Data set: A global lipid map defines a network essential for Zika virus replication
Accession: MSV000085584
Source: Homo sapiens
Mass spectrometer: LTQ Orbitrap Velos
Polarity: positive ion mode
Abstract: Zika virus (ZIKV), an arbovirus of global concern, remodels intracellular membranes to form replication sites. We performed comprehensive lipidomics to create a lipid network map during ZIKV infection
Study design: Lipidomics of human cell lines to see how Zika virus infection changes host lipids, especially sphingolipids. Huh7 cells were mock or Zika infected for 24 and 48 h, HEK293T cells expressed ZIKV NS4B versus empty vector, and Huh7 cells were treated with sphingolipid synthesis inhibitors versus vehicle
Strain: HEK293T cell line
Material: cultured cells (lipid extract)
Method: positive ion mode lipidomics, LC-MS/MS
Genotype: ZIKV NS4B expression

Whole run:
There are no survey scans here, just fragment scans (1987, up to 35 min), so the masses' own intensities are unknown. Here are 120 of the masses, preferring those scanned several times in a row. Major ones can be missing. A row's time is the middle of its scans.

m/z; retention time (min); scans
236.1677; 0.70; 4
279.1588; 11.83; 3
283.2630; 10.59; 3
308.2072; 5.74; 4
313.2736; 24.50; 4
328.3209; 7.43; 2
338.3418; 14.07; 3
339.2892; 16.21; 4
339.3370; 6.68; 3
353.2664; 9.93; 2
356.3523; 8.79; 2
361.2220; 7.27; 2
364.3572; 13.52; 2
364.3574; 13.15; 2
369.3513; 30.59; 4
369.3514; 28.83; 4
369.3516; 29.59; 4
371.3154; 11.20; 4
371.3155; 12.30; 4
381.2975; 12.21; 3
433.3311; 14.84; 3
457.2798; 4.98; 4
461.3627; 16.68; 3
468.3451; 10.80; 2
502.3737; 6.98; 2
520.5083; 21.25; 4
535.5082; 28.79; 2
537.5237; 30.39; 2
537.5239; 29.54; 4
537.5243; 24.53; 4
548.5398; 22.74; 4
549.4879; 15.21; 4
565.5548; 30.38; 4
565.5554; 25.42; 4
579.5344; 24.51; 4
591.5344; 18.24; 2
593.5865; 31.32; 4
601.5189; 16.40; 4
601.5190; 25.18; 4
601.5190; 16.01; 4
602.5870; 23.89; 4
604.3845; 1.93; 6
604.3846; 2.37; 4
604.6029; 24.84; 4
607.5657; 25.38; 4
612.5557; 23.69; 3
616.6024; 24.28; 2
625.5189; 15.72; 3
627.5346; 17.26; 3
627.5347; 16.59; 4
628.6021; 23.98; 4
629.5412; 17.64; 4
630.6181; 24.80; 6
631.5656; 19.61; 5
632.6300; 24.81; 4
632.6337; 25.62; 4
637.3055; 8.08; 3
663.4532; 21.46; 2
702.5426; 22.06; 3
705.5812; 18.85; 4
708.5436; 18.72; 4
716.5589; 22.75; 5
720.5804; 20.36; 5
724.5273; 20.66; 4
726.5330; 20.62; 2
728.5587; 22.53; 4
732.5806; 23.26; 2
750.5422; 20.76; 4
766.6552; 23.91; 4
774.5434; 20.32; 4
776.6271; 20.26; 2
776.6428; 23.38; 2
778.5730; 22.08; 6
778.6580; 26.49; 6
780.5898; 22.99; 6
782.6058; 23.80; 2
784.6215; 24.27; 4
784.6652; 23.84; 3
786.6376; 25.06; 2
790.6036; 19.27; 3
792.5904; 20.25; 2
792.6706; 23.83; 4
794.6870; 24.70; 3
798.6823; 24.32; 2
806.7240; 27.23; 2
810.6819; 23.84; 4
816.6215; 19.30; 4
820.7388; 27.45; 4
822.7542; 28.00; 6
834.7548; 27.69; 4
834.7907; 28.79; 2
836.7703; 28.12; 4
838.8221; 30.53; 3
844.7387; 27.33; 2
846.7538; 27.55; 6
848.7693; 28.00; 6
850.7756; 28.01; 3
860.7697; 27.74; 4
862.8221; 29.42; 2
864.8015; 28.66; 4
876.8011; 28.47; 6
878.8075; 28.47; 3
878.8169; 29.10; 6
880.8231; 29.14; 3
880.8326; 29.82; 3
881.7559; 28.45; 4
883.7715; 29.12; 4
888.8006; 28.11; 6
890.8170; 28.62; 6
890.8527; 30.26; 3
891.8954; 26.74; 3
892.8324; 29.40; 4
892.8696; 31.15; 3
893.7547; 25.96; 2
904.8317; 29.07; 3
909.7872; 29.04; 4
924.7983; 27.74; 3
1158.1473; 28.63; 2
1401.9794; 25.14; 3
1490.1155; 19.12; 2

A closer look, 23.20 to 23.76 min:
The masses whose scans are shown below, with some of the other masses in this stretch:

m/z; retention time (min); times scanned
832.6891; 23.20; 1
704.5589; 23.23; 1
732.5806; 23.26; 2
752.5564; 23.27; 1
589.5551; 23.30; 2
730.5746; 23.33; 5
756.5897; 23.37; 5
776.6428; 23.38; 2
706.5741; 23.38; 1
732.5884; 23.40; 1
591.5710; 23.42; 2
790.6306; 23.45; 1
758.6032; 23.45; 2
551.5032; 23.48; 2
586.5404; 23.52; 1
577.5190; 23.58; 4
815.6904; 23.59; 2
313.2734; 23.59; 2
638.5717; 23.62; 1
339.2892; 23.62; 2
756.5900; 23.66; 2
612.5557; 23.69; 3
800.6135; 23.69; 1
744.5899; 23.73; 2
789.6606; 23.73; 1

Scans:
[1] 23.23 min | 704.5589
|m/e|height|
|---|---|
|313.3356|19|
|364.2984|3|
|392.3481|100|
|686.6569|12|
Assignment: Best ion formula, uncertain: C39H79NO7P+. A better scan would help confirm this.

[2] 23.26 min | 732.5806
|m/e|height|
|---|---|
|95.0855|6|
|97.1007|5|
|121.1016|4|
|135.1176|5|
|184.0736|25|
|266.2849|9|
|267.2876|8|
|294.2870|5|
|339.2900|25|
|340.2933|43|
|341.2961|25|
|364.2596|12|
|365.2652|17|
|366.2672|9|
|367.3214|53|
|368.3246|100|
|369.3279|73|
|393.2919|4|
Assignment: Best ion formula, uncertain: C41H81NO7P+. What was isolated is the M+2 isotope of that ion.

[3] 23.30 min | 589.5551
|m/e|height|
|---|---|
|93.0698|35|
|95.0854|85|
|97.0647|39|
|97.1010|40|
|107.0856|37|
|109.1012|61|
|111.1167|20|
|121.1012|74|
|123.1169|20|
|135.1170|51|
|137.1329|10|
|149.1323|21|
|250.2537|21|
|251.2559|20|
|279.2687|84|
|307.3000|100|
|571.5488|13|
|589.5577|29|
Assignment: Likely formula C39H72O3 ([M+H]+, ion C39H73O3+).
Fragment ions:
  93.0698 C7H9+
  95.0854 C7H11+
  97.0647 C6H9O+
  97.1010 C7H13+
  107.0856 C8H11+
  109.1012 C8H13+
  111.1167 C8H15+
  121.1012 C9H13+
  123.1169 C9H15+
  135.1170 C10H15+
  137.1329 C10H17+
  149.1323 C11H17+
  279.2687 C19H35O+
  307.3000 C21H39O+
  589.5577 precursor

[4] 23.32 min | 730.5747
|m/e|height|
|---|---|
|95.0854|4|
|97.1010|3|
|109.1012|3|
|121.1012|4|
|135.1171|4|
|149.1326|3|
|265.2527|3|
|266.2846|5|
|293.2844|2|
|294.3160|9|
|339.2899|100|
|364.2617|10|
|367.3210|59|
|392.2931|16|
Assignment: Composition C41H81NO7P+; not identified further.
Fragment ions:
  121.1012 C9H13+
  266.2846 C18H36N+
  294.3160 C20H40N+
  339.2899 C21H39O3+
  364.2617 C18H39NO4P+
  367.3210 C23H43O3+
  392.2931 C20H43NO4P+

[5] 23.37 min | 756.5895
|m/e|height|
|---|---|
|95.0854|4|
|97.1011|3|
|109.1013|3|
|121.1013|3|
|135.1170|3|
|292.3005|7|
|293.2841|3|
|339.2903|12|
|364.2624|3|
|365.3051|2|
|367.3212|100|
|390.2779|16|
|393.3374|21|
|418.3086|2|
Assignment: Composition C43H83NO7P+; not identified further.
Fragment ions:
  95.0854 C7H11+
  292.3005 C20H38N+
  339.2903 C21H39O3+
  367.3212 C23H43O3+
  390.2779 C20H41NO4P+
  393.3374 C25H45O3+

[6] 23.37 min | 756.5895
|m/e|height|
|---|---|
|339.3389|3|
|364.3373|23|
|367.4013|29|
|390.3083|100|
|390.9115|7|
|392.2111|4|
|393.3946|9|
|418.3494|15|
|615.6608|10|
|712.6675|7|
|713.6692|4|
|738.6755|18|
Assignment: Composition C43H83NO7P+; not identified further. A better scan would help confirm this.

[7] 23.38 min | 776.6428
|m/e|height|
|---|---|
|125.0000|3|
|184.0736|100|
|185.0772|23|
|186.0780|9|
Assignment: A weak lead: PC O-36:1, C44H88NO7P, [M+H]+. What was isolated is the M+2 isotope of that ion.

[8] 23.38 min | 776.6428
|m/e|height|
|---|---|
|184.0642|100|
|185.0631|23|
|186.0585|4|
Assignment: Best ion formula, uncertain: C44H89NO7P+. What was isolated is the M+2 isotope of that ion.

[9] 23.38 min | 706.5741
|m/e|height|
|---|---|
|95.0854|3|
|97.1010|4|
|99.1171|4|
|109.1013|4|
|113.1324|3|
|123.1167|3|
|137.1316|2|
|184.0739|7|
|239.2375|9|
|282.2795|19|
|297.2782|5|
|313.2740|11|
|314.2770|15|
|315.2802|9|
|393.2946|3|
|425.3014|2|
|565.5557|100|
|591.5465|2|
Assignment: Composition C39H81NO7P+; not identified further. Class: Glycerophospholipids.
Fragment ions:
  184.0739 C5H15NO4P+
  239.2375 C16H31O+
  282.2795 C18H36NO+
  297.2782 C19H37O2+
  313.2740 C19H37O3+
  565.5557 C37H73O3+

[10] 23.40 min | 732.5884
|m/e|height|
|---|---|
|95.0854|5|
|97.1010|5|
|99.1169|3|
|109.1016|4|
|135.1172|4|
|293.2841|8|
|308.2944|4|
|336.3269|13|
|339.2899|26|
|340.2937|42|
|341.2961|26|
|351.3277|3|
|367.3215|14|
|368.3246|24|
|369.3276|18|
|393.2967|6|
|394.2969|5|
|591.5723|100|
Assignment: Likely formula C41H82NO7P ([M+H]+, ion C41H83NO7P+). Class: Glycerophospholipids.
Fragment ions:
  95.0854 C7H11+
  97.1010 C7H13+
  293.2841 C20H37O+
  336.3269 C22H42NO+
  339.2899 C21H39O3+
  367.3215 C23H43O3+
  394.2969 C23H40NO4+
  591.5723 C39H75O3+

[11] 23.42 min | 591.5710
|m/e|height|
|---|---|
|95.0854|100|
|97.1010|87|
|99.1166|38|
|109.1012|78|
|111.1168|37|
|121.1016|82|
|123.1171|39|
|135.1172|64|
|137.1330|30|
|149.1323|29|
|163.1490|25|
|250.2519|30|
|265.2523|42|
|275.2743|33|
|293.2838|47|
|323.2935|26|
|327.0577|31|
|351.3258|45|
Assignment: Best ion formula, uncertain: C39H75O3+.
Fragment ions:
  95.0854 C7H11+
  97.1010 C7H13+
  99.1166 C7H15+
  109.1012 C8H13+
  111.1168 C8H15+
  121.1016 C9H13+
  123.1171 C9H15+
  135.1172 C10H15+
  137.1330 C10H17+
  149.1323 C11H17+
  163.1490 C12H19+
  265.2523 C18H33O+
  275.2743 C20H35+
  293.2838 C20H37O+
  351.3258 C23H43O2+

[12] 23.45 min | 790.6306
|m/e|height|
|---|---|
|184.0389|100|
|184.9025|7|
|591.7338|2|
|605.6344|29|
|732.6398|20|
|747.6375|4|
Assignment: Composition C44H89NO8P+; not identified further. Class: Glycerophospholipids.
Fragment ions:
  184.0389 C11H6NO2+

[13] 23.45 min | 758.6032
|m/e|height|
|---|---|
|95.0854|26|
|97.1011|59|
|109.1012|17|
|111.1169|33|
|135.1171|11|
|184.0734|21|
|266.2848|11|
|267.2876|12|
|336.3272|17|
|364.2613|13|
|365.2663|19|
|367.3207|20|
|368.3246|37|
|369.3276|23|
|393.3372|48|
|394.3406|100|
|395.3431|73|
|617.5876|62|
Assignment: Best ion formula, uncertain: C43H85NO7P+. A better scan would help confirm this.
Fragment ions:
  95.0854 C7H11+
  97.1011 C7H13+
  109.1012 C8H13+
  111.1169 C8H15+
  135.1171 C10H15+
  184.0734 C5H15NO4P+
  266.2848 C18H36N+
  336.3272 C22H42NO+
  364.2613 C18H39NO4P+
  367.3207 C23H43O3+
  393.3372 C25H45O3+
  617.5876 C41H77O3+

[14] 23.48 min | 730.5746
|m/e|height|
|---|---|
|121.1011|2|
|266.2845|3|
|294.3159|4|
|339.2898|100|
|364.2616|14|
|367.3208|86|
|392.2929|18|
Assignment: Composition C41H81NO7P+; not identified further. Class: Glycerophospholipids.
Fragment ions:
  294.3159 C20H40N+
  339.2898 C21H39O3+
  364.2616 C18H39NO4P+
  367.3208 C23H43O3+
  392.2929 C20H43NO4P+

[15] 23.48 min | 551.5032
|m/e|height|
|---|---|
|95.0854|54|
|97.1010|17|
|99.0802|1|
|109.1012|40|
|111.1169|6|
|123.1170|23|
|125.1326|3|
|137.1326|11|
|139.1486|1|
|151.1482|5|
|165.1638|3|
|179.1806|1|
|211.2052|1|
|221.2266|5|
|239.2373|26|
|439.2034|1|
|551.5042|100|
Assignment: Composition C35H67O4+; not identified further.
Fragment ions:
  95.0854 C7H11+
  97.1010 C7H13+
  109.1012 C8H13+
  111.1169 C8H15+
  123.1170 C9H15+
  125.1326 C9H17+
  137.1326 C10H17+
  151.1482 C11H19+
  165.1638 C12H21+
  221.2266 C16H29+
  239.2373 C16H31O+
  551.5042 precursor

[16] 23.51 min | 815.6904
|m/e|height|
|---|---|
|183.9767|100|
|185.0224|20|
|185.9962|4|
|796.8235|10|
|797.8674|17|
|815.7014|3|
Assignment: Best ion formula, uncertain: C47H94N2O6P+. What was isolated is the M+2 isotope of that ion.

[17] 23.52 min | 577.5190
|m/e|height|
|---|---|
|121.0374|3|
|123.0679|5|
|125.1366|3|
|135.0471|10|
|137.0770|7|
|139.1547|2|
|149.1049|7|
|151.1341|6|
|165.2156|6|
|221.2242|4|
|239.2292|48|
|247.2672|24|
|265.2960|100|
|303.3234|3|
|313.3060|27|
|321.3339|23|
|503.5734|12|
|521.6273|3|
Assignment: Composition C37H69O4+; not identified further. A better scan would help confirm this. Some main peaks are unassigned, so the spectrum may be mixed.

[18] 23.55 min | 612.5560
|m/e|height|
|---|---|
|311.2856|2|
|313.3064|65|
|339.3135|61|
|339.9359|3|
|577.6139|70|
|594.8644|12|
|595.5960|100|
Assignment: Best ion formula, uncertain: C37H74NO5+. Some main peaks are unassigned, so the spectrum may be mixed.

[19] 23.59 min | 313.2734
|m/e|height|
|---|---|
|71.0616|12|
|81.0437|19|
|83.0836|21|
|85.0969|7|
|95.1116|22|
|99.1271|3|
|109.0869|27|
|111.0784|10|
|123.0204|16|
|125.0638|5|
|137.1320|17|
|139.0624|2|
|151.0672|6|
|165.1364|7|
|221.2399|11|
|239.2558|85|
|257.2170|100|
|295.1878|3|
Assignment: Composition C19H37O3+; not identified further. A better scan would help confirm this. Some main peaks are unassigned, so the spectrum may be mixed.

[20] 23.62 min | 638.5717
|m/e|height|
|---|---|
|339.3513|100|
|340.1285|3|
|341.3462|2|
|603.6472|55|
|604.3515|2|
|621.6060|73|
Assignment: Best ion formula, uncertain: C39H76NO5+. Some main peaks are unassigned, so the spectrum may be mixed.

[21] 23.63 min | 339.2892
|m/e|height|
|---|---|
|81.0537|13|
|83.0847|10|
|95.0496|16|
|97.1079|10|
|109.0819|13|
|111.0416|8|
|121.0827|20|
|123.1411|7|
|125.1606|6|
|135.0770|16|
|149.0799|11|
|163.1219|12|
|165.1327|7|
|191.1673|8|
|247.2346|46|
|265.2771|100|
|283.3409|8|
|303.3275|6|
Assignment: Composition C21H39O3+; not identified further. A better scan would help confirm this. Some main peaks are unassigned, so the spectrum may be mixed.

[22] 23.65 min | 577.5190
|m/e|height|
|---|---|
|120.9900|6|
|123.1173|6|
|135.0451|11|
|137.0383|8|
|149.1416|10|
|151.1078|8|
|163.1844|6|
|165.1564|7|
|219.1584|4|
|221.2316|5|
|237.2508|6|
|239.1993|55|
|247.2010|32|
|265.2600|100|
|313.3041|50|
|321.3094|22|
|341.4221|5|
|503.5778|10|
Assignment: Composition C37H69O4+; not identified further. A better scan would help confirm this. Some main peaks are unassigned, so the spectrum may be mixed.

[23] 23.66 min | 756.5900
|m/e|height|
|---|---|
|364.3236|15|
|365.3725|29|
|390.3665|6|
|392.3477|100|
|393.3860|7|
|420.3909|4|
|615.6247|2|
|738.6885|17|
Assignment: Composition C43H83NO7P+; not identified further. A better scan would help confirm this.

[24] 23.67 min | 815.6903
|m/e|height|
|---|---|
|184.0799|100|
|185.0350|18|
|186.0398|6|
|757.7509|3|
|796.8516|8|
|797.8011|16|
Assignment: Best ion formula, uncertain: C47H94N2O6P+. What was isolated is the M+2 isotope of that ion.

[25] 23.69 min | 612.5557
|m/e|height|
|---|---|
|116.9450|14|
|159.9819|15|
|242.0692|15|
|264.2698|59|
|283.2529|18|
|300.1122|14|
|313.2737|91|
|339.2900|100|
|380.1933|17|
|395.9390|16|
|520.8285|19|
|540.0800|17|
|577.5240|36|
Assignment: Best ion formula, uncertain: C37H74NO5+. A better scan would help confirm this.
Fragment ions:
  264.2698 C18H34N+
  313.2737 C19H37O3+
  339.2900 C21H39O3+

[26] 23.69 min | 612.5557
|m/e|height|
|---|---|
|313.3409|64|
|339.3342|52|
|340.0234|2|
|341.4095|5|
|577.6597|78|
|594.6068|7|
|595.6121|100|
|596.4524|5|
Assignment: Best ion formula, uncertain: C37H74NO5+. Some main peaks are unassigned, so the spectrum may be mixed.

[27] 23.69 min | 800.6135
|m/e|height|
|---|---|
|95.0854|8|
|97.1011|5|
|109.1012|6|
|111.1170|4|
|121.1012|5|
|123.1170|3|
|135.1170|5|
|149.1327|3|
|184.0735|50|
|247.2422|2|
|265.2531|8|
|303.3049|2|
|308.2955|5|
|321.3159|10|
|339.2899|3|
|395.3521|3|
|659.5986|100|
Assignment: Composition C45H87NO8P+; not identified further. Class: Glycerophospholipids.
Fragment ions:
  95.0854 C7H11+
  97.1011 C7H13+
  109.1012 C8H13+
  121.1012 C9H13+
  135.1170 C10H15+
  184.0735 C5H15NO4P+
  265.2531 C18H33O+
  308.2955 C20H38NO+
  321.3159 C22H41O+
  659.5986 C43H79O4+

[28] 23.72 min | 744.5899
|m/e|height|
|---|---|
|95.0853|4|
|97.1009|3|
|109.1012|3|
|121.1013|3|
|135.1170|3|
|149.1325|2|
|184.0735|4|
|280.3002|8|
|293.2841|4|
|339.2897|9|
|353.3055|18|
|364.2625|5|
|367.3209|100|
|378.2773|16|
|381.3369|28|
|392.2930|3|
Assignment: Likely formula C42H82NO7P ([M+H]+, ion C42H83NO7P+). Class: Glycerophospholipids.
Fragment ions:
  280.3002 C19H38N+
  339.2897 C21H39O3+
  353.3055 C22H41O3+
  364.2625 C18H39NO4P+
  367.3209 C23H43O3+
  378.2773 C19H41NO4P+
  381.3369 C24H45O3+

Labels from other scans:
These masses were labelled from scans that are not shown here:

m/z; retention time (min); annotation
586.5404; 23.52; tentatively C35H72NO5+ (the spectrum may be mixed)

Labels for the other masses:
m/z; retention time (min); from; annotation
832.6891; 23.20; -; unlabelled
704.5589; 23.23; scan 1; tentatively C39H79NO7P+
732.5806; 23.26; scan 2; perhaps an isotope peak of C41H81NO7P+
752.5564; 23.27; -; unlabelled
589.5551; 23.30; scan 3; probably C39H72O3 [M+H]+
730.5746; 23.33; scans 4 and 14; C41H81NO7P+
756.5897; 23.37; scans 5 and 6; C43H83NO7P+
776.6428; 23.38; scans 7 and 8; perhaps an isotope peak of C44H89NO7P+
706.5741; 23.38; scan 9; C39H81NO7P+
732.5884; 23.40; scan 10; probably C41H82NO7P [M+H]+
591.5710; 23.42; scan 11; tentatively C39H75O3+
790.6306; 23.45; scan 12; C44H89NO8P+
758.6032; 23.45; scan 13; tentatively C43H85NO7P+
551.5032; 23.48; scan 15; C35H67O4+
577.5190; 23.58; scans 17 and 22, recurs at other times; probably C37H69O4+ (the spectrum may be mixed) (perhaps background, or a peak's tail)
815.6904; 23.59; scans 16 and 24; perhaps an isotope peak of C47H94N2O6P+
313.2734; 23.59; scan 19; probably C19H37O3+ (the spectrum may be mixed)
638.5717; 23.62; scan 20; tentatively C39H76NO5+ (the spectrum may be mixed)
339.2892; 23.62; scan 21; probably C21H39O3+ (the spectrum may be mixed)
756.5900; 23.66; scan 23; probably C43H83NO7P+
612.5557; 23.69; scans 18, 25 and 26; tentatively C37H74NO5+ (the spectrum may be mixed)
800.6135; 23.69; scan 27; C45H87NO8P+
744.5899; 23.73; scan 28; probably C42H82NO7P [M+H]+
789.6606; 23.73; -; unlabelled